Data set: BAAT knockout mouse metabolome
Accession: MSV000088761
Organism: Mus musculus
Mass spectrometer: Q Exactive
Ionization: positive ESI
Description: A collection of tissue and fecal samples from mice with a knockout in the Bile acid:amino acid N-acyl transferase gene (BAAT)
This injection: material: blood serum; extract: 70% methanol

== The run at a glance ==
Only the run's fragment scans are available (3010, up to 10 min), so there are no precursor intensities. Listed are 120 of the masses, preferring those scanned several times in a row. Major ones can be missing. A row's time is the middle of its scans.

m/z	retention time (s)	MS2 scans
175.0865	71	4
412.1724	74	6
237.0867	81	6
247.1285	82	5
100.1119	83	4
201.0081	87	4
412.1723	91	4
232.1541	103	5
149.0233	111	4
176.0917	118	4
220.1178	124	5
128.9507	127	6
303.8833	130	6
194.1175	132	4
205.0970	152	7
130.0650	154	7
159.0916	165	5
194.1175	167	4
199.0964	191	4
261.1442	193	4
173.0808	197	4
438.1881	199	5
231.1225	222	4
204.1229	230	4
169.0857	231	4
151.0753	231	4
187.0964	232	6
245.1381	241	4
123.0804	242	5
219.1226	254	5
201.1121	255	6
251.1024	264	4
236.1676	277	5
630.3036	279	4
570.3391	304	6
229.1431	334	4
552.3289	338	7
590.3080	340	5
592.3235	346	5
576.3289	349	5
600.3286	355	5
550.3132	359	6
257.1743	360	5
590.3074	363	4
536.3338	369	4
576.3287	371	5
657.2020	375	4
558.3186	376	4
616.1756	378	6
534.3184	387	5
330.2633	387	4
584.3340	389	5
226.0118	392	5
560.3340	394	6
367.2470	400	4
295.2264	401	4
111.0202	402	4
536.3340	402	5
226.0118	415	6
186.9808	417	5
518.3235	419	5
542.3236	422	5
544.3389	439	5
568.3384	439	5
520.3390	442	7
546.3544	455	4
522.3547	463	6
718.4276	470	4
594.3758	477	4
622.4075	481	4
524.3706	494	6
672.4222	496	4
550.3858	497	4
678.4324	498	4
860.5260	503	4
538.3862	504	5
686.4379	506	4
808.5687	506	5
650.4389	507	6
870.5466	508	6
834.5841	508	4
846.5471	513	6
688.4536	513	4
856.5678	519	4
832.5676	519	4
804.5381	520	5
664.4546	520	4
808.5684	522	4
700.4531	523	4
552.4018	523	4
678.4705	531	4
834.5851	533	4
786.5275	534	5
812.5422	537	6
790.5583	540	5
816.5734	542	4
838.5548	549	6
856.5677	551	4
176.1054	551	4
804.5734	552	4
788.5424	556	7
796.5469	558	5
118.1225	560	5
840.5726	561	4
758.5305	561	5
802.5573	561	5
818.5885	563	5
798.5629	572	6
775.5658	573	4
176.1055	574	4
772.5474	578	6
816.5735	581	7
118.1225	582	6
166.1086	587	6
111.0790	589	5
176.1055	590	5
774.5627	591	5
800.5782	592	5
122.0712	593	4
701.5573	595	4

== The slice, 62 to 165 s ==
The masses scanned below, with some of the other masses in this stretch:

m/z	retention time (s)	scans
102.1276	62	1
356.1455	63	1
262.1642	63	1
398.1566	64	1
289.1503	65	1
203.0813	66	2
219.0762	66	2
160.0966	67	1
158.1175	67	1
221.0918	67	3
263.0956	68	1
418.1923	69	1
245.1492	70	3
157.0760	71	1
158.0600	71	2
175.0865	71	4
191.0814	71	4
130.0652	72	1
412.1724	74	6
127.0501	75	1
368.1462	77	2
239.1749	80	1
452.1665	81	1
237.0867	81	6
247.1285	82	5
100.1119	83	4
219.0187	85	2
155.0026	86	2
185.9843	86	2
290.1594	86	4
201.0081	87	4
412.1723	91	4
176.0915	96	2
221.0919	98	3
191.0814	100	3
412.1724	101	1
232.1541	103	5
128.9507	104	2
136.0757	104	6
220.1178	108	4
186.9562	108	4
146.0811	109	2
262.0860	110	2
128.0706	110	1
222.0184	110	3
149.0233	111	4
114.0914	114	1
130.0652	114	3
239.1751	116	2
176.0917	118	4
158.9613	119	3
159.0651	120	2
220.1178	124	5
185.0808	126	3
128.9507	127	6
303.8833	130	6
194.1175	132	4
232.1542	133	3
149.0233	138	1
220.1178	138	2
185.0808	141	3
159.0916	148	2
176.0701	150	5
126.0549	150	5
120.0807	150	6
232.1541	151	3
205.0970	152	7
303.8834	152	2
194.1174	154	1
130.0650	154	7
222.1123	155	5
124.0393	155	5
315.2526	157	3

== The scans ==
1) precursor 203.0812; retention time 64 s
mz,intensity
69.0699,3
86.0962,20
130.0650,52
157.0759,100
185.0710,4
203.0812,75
The ion is C11H11N2O2+. (p = 1.00).
Annotated peaks:
  130.0650: C9H8N+ (loss of C2H3NO2)
  157.0759: C10H9N2+ (loss of CH2O2)
  185.0710: C11H9N2O+ (loss of H2O)
  203.0812: precursor

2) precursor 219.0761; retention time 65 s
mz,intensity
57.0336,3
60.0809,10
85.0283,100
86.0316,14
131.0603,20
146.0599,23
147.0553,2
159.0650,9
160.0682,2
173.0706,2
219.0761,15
Ion formula probably C11H11N2O3+. Another ion of the same compound would help confirm this. (p = 0.90).
Annotated peaks:
  85.0283: C4H5O2+
  131.0603: C8H7N2+ (loss of C3H4O3)
  146.0599: C9H8NO+ (loss of C2H3NO2)
  219.0761: precursor

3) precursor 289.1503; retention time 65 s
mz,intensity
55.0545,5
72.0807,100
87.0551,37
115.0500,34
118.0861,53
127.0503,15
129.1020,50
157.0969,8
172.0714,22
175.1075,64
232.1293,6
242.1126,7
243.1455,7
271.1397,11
Likely formula C11H20N4O5 ([M+H]+, ion C11H21N4O5+). (p = 0.99). Class: Polypeptides.
Possible structures for C11H20N4O5 [M+H]+ (probability):
  CC(C)C(NC(=O)CNC(=O)CNC(=O)CN)C(=O)O (in silico) (0.22)
  other (0.78)
Annotated peaks:
  55.0545: C4H7+
  72.0807: C4H10N+
  87.0551: C3H7N2O+
  115.0500: C4H7N2O2+
  118.0861: C5H12NO2+
  127.0503: C5H7N2O2+
  129.1020: C6H13N2O+
  157.0969: C7H13N2O2+
  172.0714: C6H10N3O3+
  175.1075: C7H15N2O3+
  232.1293: C9H18N3O4+ (loss of C2H3NO)
  242.1126: C10H16N3O4+ (loss of CH5NO)
  243.1455: C10H19N4O3+ (loss of CH2O2)
  271.1397: C11H19N4O4+ (loss of H2O)

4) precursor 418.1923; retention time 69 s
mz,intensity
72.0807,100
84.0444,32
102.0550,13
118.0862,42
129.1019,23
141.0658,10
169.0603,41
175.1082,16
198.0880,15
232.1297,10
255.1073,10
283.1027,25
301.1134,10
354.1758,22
Likely formula C16H27N5O8 ([M+H]+, ion C16H28N5O8+). (p = 0.96).
Possible structures for C16H27N5O8 [M+H]+ (probability):
  CC(C)C(NC(=O)CNC(=O)CNC(=O)CNC(=O)C(N)CCC(=O)O)C(=O)O (in silico) (0.21)
  other (0.79)
Annotated peaks:
  72.0807: C4H10N+
  84.0444: C4H6NO+
  102.0550: C4H8NO2+
  118.0862: C5H12NO2+
  129.1019: C6H13N2O+
  141.0658: C6H9N2O2+
  169.0603: C7H9N2O3+
  175.1082: C7H15N2O3+
  232.1297: C9H18N3O4+
  255.1073: C9H19O8+
  283.1027: C11H15N4O5+
  301.1134: C11H17N4O6+
  354.1758: C15H24N5O5+ (loss of CH2O2 + H2O)

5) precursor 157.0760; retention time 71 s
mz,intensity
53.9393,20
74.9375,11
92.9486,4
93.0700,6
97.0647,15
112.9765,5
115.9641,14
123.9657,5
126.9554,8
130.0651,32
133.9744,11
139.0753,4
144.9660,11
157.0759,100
The ion is C10H9N2+. Another ion of the same compound would help confirm this.

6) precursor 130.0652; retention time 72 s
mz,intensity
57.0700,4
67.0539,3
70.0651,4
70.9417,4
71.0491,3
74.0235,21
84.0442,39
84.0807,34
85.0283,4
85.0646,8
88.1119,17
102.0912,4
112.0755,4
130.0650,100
The ion is C9H8N+. Possibly formed in the source.

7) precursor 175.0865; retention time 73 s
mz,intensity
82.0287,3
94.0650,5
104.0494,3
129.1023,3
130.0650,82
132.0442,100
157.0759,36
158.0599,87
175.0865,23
Likely formula C10H10N2O ([M+H]+, ion C10H11N2O+). (p = 0.91).
Annotated peaks:
  94.0650: C6H8N+ (loss of C4H3NO)
  130.0650: C9H8N+ (loss of CH3NO)
  132.0442: C8H6NO+ (loss of C2H5N)
  157.0759: C10H9N2+ (loss of H2O)
  158.0599: C10H8NO+ (loss of NH3)
  175.0865: precursor

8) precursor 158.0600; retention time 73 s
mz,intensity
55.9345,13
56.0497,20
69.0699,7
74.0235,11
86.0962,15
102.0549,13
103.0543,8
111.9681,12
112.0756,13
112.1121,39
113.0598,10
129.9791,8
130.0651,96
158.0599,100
Comes out with scan 7, and the two masses fit one molecule, C10H10N2O, as [M+H]+ there and [M+H-NH3]+ here. So this ion is probably C10H8NO+.

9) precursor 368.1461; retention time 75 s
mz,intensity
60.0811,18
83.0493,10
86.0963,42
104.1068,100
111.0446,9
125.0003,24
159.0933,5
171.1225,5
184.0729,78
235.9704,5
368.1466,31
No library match. Candidate ion formulas, none certain: C16H27KNO6+ 0.11. Small ions: 104.1068 C5H14NO+, 86.0963 C5H12N+, 83.0493 C5H7O+, 60.0811 C3H10N+. Often a marker: 104.1068 (choline); isomers are possible.

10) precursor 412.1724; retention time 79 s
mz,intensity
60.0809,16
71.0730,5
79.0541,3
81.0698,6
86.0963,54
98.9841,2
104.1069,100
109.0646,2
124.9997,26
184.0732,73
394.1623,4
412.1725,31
A weak lead: LPC 8:2;O2, C16H30NO9P, [M+H]+. (p = 0.61).
Annotated peaks:
  60.0809: C3H10N+
  81.0698: C6H9+
  86.0963: C5H12N+
  104.1069: C5H14NO+
  124.9997: C2H6O4P+
  412.1725: precursor

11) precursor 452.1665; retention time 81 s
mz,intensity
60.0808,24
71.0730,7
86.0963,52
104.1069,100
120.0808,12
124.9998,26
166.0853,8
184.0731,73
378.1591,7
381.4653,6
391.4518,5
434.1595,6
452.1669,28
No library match. Candidate ion formulas, none certain: C23H27NNaO7+ 0.28. Small ions: 120.0808 C8H10N+, 104.1069 C5H14NO+, 86.0963 C5H12N+, 60.0808 C3H10N+. Often a marker: 104.1069 (choline); isomers are possible.

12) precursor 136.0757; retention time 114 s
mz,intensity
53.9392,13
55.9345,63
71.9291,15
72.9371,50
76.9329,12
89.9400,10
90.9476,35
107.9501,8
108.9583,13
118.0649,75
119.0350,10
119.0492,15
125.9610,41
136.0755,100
The ion is C8H10NO+.

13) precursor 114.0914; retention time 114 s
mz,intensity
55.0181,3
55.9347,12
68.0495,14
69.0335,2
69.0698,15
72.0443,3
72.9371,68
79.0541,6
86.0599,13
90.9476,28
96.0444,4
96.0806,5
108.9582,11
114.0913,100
Likely formula C6H11NO ([M+H]+, ion C6H12NO+).

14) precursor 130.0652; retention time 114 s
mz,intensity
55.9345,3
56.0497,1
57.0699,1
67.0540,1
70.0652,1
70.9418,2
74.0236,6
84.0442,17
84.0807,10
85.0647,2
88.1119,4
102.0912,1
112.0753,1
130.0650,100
Ion formula probably C9H8N+. Possibly formed in the source.

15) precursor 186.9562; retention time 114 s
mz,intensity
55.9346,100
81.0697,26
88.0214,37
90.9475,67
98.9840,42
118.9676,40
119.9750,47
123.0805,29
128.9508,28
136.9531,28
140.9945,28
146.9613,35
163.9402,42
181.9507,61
Reads as inorganic or metal-containing ion. (p = 0.80)

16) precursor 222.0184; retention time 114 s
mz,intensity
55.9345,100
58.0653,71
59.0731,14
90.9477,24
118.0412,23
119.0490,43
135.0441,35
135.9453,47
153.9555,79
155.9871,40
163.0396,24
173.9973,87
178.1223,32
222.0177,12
Probably not a sample metabolite as such: iron adduct ion, FeC6H14O5+. (p = 0.86)

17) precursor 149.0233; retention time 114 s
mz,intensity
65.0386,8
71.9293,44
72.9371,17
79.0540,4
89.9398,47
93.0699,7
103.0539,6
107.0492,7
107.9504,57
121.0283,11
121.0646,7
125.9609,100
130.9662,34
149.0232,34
Reads as inorganic or metal-containing ion. (p = 0.80)

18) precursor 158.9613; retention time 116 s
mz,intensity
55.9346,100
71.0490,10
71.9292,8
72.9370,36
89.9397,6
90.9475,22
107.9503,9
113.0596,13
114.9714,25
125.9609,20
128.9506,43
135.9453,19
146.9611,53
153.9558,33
Reads as salt cluster ion. (p = 0.80)

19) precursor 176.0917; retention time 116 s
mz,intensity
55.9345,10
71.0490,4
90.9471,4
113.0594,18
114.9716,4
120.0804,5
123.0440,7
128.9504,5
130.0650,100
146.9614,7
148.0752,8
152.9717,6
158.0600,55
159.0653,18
Ion formula probably C7H14NO4+. Much of the strong signal is not assigned to this ion.

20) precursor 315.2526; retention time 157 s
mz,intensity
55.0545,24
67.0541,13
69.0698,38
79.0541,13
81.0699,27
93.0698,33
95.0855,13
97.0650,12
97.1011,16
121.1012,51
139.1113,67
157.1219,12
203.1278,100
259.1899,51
Level 2: Dibutyl sebacate | C18H34O4 | [M+H]+ | CCCCOC(=O)CCCCCCCCC(=O)OCCCC.
Annotated peaks:
  55.0545: C4H7+
  67.0541: C5H7+
  69.0698: C5H9+
  79.0541: C6H7+
  81.0699: C6H9+
  93.0698: C7H9+
  95.0855: C7H11+
  97.0650: C6H9O+
  97.1011: C7H13+
  121.1012: C9H13+
  139.1113: C9H15O+
  157.1219: C9H17O2+ (piece *CCCCC(=O)OCCCC)
  203.1278: C10H19O4+
  259.1899: C14H27O4+ (piece *OC(=O)CCCCCCCCC(=O)OCCCC)

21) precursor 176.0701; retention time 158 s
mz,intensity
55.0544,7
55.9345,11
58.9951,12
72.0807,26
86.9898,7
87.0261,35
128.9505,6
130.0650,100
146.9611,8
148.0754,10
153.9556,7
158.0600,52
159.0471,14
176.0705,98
Likely formula C10H9NO2 ([M+H]+, ion C10H10NO2+). (p = 0.92).
Annotated peaks:
  55.0544: C4H7+
  130.0650: C9H8N+ (loss of CH2O2)
  148.0754: C9H10NO+ (loss of CO)
  158.0600: C10H8NO+ (loss of H2O)
  176.0705: precursor

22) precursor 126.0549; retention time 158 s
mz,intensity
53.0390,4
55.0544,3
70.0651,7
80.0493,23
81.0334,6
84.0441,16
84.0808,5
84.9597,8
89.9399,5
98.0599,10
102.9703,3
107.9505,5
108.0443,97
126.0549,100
Likely formula C6H7NO2 ([M+H]+, ion C6H8NO2+). (p = 0.93).
Possible structures for C6H7NO2 [M+H]+ (probability):
  4-Aminocatechol, Nc1ccc(O)c(O)c1 (0.13)
  3-aminobenzene-1,2-diol, Nc1cccc(O)c1O (0.03)
  4-aminobenzene-1,3-diol, Nc1ccc(O)cc1O (0.03)
  other (0.81)
Annotated peaks:
  70.0651: C4H8N+ (loss of C2O2)
  80.0493: C5H6N+ (loss of CH2O2)
  81.0334: C5H5O+ (loss of CH3NO)
  84.0441: C4H6NO+ (loss of C2H2O)
  98.0599: C5H8NO+ (loss of CO)
  108.0443: C6H6NO+ (loss of H2O)
  126.0549: precursor

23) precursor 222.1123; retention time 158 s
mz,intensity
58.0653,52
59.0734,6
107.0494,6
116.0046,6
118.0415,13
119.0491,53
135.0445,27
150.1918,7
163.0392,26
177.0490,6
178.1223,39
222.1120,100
The ion is C12H16NO3+. (p = 1.00).
Annotated peaks:
  58.0653: C3H8N+
  107.0494: C7H7O+
  118.0415: C8H6O+•
  119.0491: C8H7O+
  135.0445: C8H7O2+ (loss of C4H9NO)
  163.0392: C9H7O3+ (loss of C3H9N)
  178.1223: C11H16NO+ (loss of CO2)
  222.1120: precursor

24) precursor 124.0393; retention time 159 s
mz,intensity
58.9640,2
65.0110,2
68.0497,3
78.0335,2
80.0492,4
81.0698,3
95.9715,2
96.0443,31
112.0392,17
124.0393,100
The ion is C6H6NO2+. (p = 1.00).
Annotated peaks:
  68.0497: C4H6N+ (loss of C2O2)
  78.0335: C5H4N+ (loss of CH2O2)
  80.0492: C5H6N+ (loss of CO2)
  96.0443: C5H6NO+ (loss of CO)
  124.0393: precursor

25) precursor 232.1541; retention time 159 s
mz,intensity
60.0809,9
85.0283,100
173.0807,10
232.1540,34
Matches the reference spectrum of CAR 4:0: C11H22NO4, ion [M]+.
Annotated peaks:
  60.0809: C3H10N+
  85.0283: C4H5O2+
  173.0807: C8H13O4+ (loss of C3H9N)
  232.1540: precursor

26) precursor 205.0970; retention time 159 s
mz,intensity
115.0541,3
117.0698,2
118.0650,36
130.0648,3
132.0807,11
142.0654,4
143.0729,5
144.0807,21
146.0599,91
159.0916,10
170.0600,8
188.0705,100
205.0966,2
Tryptophan, C11H12N2O2, [M+H]+, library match (level 2). SMILES NC(Cc1c[nH]c2ccccc12)C(=O)O.
Annotated peaks:
  115.0541: C9H7+ (loss of C2H6N2O2)
  117.0698: C9H9+ (loss of C2H4N2O2)
  118.0650: C8H8N+ (piece *c1c[nH]c2ccccc12)
  130.0648: C9H8N+ indolylmethyl (quinolinium)
  132.0807: C9H10N+ (piece *Cc1c[nH]c2ccccc12)
  142.0654: C10H8N+ (loss of CH5NO2)
  144.0807: C10H10N+ (loss of CH3NO2)
  146.0599: C9H8NO+ (loss of C2H5NO)
  159.0916: C10H11N2+ tryptophan immonium
  170.0600: C11H8NO+ (loss of H2O + NH3)
  188.0705: C11H10NO2+ (loss of NH3)
  205.0966: precursor

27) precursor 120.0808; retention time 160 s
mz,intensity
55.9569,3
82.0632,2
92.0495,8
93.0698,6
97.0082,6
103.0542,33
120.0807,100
The ion is C8H10N+. (p = 1.00).
Annotated peaks:
  92.0495: C6H6N+ (loss of C2H4)
  93.0698: C7H9+ (loss of HCN)
  103.0542: C8H7+ (loss of NH3)
  120.0807: precursor

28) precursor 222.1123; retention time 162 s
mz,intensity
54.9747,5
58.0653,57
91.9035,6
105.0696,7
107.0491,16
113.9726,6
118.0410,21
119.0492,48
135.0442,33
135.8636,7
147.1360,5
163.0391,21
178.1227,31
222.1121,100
The ion is C12H16NO3+. (p = 1.00).
Annotated peaks:
  58.0653: C3H8N+
  105.0696: C8H9+
  107.0491: C7H7O+
  118.0410: C8H6O+•
  119.0492: C8H7O+
  135.0442: C8H7O2+ (loss of C4H9NO)
  163.0391: C9H7O3+ (loss of C3H9N)
  178.1227: C11H16NO+ (loss of CO2)
  222.1121: precursor

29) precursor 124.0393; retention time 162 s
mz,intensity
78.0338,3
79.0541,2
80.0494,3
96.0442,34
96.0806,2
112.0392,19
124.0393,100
The ion is C6H6NO2+. (p = 1.00).
Annotated peaks:
  78.0338: C5H4N+ (loss of CH2O2)
  80.0494: C5H6N+ (loss of CO2)
  96.0442: C5H6NO+ (loss of CO)
  124.0393: precursor

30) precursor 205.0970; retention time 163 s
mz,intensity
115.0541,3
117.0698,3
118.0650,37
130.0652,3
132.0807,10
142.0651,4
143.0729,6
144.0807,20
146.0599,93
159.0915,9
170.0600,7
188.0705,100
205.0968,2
Neutral formula C11H12N2O2 ([M+H]+); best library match Tryptophan, SMILES OC(=O)C(N)Cc1c[nH]c2ccccc12.
Annotated peaks:
  115.0541: C9H7+ (loss of C2H6N2O2)
  117.0698: C9H9+ (loss of C2H4N2O2)
  118.0650: C8H8N+ (piece *c1c[nH]c2ccccc12)
  130.0652: C9H8N+ indolylmethyl (quinolinium)
  132.0807: C9H10N+ (piece *Cc1c[nH]c2ccccc12)
  142.0651: C10H8N+ (loss of CH5NO2)
  144.0807: C10H10N+ (loss of CH3NO2)
  146.0599: C9H8NO+ (loss of C2H5NO)
  159.0915: C10H11N2+ tryptophan immonium
  170.0600: C11H8NO+ (loss of H2O + NH3)
  188.0705: C11H10NO2+ (loss of NH3)
  205.0968: precursor

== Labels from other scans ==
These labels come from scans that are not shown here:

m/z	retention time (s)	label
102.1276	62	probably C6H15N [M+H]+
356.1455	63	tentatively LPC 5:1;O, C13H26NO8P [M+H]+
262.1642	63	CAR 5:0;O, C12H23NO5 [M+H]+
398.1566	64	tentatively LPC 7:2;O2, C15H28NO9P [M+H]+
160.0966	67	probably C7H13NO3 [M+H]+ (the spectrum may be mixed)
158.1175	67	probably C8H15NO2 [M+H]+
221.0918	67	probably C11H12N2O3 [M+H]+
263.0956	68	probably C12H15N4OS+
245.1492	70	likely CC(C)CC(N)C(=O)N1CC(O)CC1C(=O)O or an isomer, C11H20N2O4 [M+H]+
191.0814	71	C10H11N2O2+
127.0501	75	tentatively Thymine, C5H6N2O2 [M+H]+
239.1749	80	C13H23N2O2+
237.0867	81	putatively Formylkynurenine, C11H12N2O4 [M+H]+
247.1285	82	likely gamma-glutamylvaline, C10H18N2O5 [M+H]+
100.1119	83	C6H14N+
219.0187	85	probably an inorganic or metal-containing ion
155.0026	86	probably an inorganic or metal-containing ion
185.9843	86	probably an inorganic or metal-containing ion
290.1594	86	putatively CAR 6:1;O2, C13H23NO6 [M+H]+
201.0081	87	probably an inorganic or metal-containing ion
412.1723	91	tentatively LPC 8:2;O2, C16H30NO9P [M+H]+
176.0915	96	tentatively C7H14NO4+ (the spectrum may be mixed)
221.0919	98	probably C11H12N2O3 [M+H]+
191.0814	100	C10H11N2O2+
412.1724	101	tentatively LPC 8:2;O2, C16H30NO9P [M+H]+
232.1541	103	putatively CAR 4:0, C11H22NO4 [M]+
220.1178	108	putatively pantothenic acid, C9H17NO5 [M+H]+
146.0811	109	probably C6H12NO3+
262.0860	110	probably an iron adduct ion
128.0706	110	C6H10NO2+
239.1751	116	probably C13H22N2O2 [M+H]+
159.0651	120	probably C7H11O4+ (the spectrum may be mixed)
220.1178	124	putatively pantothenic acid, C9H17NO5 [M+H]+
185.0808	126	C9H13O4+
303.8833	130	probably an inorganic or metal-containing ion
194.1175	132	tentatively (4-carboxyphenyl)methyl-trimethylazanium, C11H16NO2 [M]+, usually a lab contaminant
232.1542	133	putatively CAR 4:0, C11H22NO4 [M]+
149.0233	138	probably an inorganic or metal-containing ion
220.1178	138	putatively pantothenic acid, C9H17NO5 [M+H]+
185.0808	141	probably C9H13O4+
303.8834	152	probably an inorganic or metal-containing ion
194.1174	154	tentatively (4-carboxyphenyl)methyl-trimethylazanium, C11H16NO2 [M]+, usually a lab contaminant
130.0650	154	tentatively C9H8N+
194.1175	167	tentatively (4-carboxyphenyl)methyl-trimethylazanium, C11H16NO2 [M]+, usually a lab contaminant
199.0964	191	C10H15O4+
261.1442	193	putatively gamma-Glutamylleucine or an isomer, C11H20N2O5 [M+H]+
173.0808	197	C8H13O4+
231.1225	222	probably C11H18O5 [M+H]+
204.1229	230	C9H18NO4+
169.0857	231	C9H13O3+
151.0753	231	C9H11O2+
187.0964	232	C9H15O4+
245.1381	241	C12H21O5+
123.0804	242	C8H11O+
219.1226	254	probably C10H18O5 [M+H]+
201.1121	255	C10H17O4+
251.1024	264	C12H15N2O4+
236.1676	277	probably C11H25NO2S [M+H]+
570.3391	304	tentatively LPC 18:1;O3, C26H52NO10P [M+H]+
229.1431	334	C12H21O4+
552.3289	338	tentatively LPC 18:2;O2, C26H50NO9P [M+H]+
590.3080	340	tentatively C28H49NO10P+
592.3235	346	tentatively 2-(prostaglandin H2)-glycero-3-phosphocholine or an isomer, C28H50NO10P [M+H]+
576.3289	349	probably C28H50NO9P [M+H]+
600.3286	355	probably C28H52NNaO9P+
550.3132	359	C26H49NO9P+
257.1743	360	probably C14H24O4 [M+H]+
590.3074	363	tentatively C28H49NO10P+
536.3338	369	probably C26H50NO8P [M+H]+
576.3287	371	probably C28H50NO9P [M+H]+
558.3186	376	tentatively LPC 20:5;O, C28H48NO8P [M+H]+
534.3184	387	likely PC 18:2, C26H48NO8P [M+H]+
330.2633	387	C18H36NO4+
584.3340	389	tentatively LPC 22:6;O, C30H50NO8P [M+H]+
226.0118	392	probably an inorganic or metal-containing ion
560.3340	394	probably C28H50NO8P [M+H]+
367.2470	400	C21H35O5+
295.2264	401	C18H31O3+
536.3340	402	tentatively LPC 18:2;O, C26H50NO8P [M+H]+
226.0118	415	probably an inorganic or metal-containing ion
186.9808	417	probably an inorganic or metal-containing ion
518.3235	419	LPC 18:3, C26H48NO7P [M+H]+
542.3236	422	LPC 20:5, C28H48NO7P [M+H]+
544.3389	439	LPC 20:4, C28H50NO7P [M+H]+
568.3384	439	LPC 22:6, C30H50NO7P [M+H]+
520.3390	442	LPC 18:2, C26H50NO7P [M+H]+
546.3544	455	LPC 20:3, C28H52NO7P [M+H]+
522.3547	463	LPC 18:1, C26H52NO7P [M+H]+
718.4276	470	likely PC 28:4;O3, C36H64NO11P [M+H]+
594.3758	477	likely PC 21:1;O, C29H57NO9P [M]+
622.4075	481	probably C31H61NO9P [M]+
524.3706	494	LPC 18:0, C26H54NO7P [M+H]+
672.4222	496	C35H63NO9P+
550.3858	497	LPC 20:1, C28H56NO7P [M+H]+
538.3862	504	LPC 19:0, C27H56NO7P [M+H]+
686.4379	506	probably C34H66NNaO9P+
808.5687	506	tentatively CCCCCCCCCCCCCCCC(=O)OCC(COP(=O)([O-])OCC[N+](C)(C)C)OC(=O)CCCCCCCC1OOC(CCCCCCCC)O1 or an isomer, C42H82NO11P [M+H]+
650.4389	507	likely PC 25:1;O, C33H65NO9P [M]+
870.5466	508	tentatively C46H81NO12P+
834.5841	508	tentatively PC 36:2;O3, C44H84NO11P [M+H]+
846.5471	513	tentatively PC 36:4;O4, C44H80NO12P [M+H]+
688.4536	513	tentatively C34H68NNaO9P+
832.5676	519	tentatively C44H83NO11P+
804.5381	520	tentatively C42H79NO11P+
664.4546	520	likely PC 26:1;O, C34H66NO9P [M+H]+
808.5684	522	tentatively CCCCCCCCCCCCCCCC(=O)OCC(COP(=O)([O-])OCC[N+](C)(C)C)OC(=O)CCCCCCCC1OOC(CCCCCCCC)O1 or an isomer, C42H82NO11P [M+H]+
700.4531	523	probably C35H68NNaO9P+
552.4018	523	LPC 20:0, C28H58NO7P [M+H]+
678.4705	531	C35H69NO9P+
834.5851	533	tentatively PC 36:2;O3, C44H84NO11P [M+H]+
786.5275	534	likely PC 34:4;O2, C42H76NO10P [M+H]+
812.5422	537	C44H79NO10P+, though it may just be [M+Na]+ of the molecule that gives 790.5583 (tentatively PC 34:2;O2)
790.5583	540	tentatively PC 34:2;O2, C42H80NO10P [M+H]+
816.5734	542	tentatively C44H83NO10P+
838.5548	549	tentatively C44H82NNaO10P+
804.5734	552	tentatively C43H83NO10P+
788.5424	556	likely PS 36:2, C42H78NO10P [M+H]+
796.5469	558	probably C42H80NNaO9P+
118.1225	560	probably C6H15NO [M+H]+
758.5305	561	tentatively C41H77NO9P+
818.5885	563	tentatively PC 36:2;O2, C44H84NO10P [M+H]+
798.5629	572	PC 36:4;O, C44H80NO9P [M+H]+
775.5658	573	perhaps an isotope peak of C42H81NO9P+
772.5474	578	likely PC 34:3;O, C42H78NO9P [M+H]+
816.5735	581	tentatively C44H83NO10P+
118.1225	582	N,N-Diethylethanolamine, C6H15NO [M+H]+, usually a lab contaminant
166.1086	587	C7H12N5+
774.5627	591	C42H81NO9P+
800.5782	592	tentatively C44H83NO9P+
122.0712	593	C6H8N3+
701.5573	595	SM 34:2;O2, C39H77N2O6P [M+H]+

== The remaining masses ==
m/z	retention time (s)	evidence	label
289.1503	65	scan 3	probably C11H20N4O5 [M+H]+
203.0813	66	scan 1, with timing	probably [M+H-H2O]+ of the molecule that gives 221.0918 (C11H12N2O3)
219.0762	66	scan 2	tentatively C11H11N2O3+
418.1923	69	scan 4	probably C16H27N5O8 [M+H]+
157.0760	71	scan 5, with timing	probably [M+H-H2O]+ of the molecule that gives 175.0865 (C10H10N2O)
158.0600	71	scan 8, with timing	probably [M+H-NH3]+ of the molecule that gives 175.0865 (C10H10N2O)
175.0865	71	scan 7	probably C10H10N2O [M+H]+
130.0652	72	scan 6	probably C9H8N+
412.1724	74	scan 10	tentatively LPC 8:2;O2, C16H30NO9P [M+H]+
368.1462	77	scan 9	unlabelled
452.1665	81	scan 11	unlabelled
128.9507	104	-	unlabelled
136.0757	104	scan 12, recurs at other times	probably C8H10NO+ (perhaps background, or a peak's tail)
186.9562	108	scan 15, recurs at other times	probably an inorganic or metal-containing ion (perhaps background, or a peak's tail)
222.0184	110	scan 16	probably an iron adduct ion
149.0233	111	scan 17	probably an inorganic or metal-containing ion
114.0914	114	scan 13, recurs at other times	probably C6H11NO [M+H]+ (perhaps background, or a peak's tail)
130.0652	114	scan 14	tentatively C9H8N+
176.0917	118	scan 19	tentatively C7H14NO4+ (the spectrum may be mixed)
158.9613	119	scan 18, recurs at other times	probably a salt cluster ion (perhaps background, or a peak's tail)
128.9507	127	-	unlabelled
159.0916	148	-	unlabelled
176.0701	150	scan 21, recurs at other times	probably C10H9NO2 [M+H]+ (perhaps background, or a peak's tail)
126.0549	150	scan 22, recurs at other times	probably C6H7NO2 [M+H]+ (perhaps background, or a peak's tail)
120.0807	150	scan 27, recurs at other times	C8H10N+ (perhaps background, or a peak's tail)
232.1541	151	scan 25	putatively CAR 4:0, C11H22NO4 [M]+
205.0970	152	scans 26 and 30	putatively Tryptophan, C11H12N2O2 [M+H]+
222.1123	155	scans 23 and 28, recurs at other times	C12H16NO3+ (perhaps background, or a peak's tail)
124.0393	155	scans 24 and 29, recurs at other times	C6H6NO2+ (perhaps background, or a peak's tail)
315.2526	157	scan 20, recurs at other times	putatively Dibutyl sebacate, C18H34O4 [M+H]+, usually a lab contaminant (perhaps background, or a peak's tail)
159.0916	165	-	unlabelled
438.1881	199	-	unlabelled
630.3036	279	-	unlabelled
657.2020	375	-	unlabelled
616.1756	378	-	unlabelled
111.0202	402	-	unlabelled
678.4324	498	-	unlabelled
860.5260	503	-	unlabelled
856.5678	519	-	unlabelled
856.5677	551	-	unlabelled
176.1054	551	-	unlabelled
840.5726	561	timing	probably [M+Na]+ of the molecule that gives 818.5885 (tentatively PC 36:2;O2)
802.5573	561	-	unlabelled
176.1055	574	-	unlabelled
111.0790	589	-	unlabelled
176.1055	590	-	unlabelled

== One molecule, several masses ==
- At 67 s, 2 masses probably come from one molecule, C11H12N2O3: 221.0918 [M+H]+ and 203.0813 [M+H-H2O]+.
- At 71 s, 3 masses probably come from one molecule, C10H10N2O: 175.0865 [M+H]+, 157.0760 [M+H-H2O]+ and 158.0600 [M+H-NH3]+.
- At 563 s, 2 masses probably come from one molecule, tentatively PC 36:2;O2 (C44H84NO10P): 818.5885 [M+H]+ and 840.5726 [M+Na]+.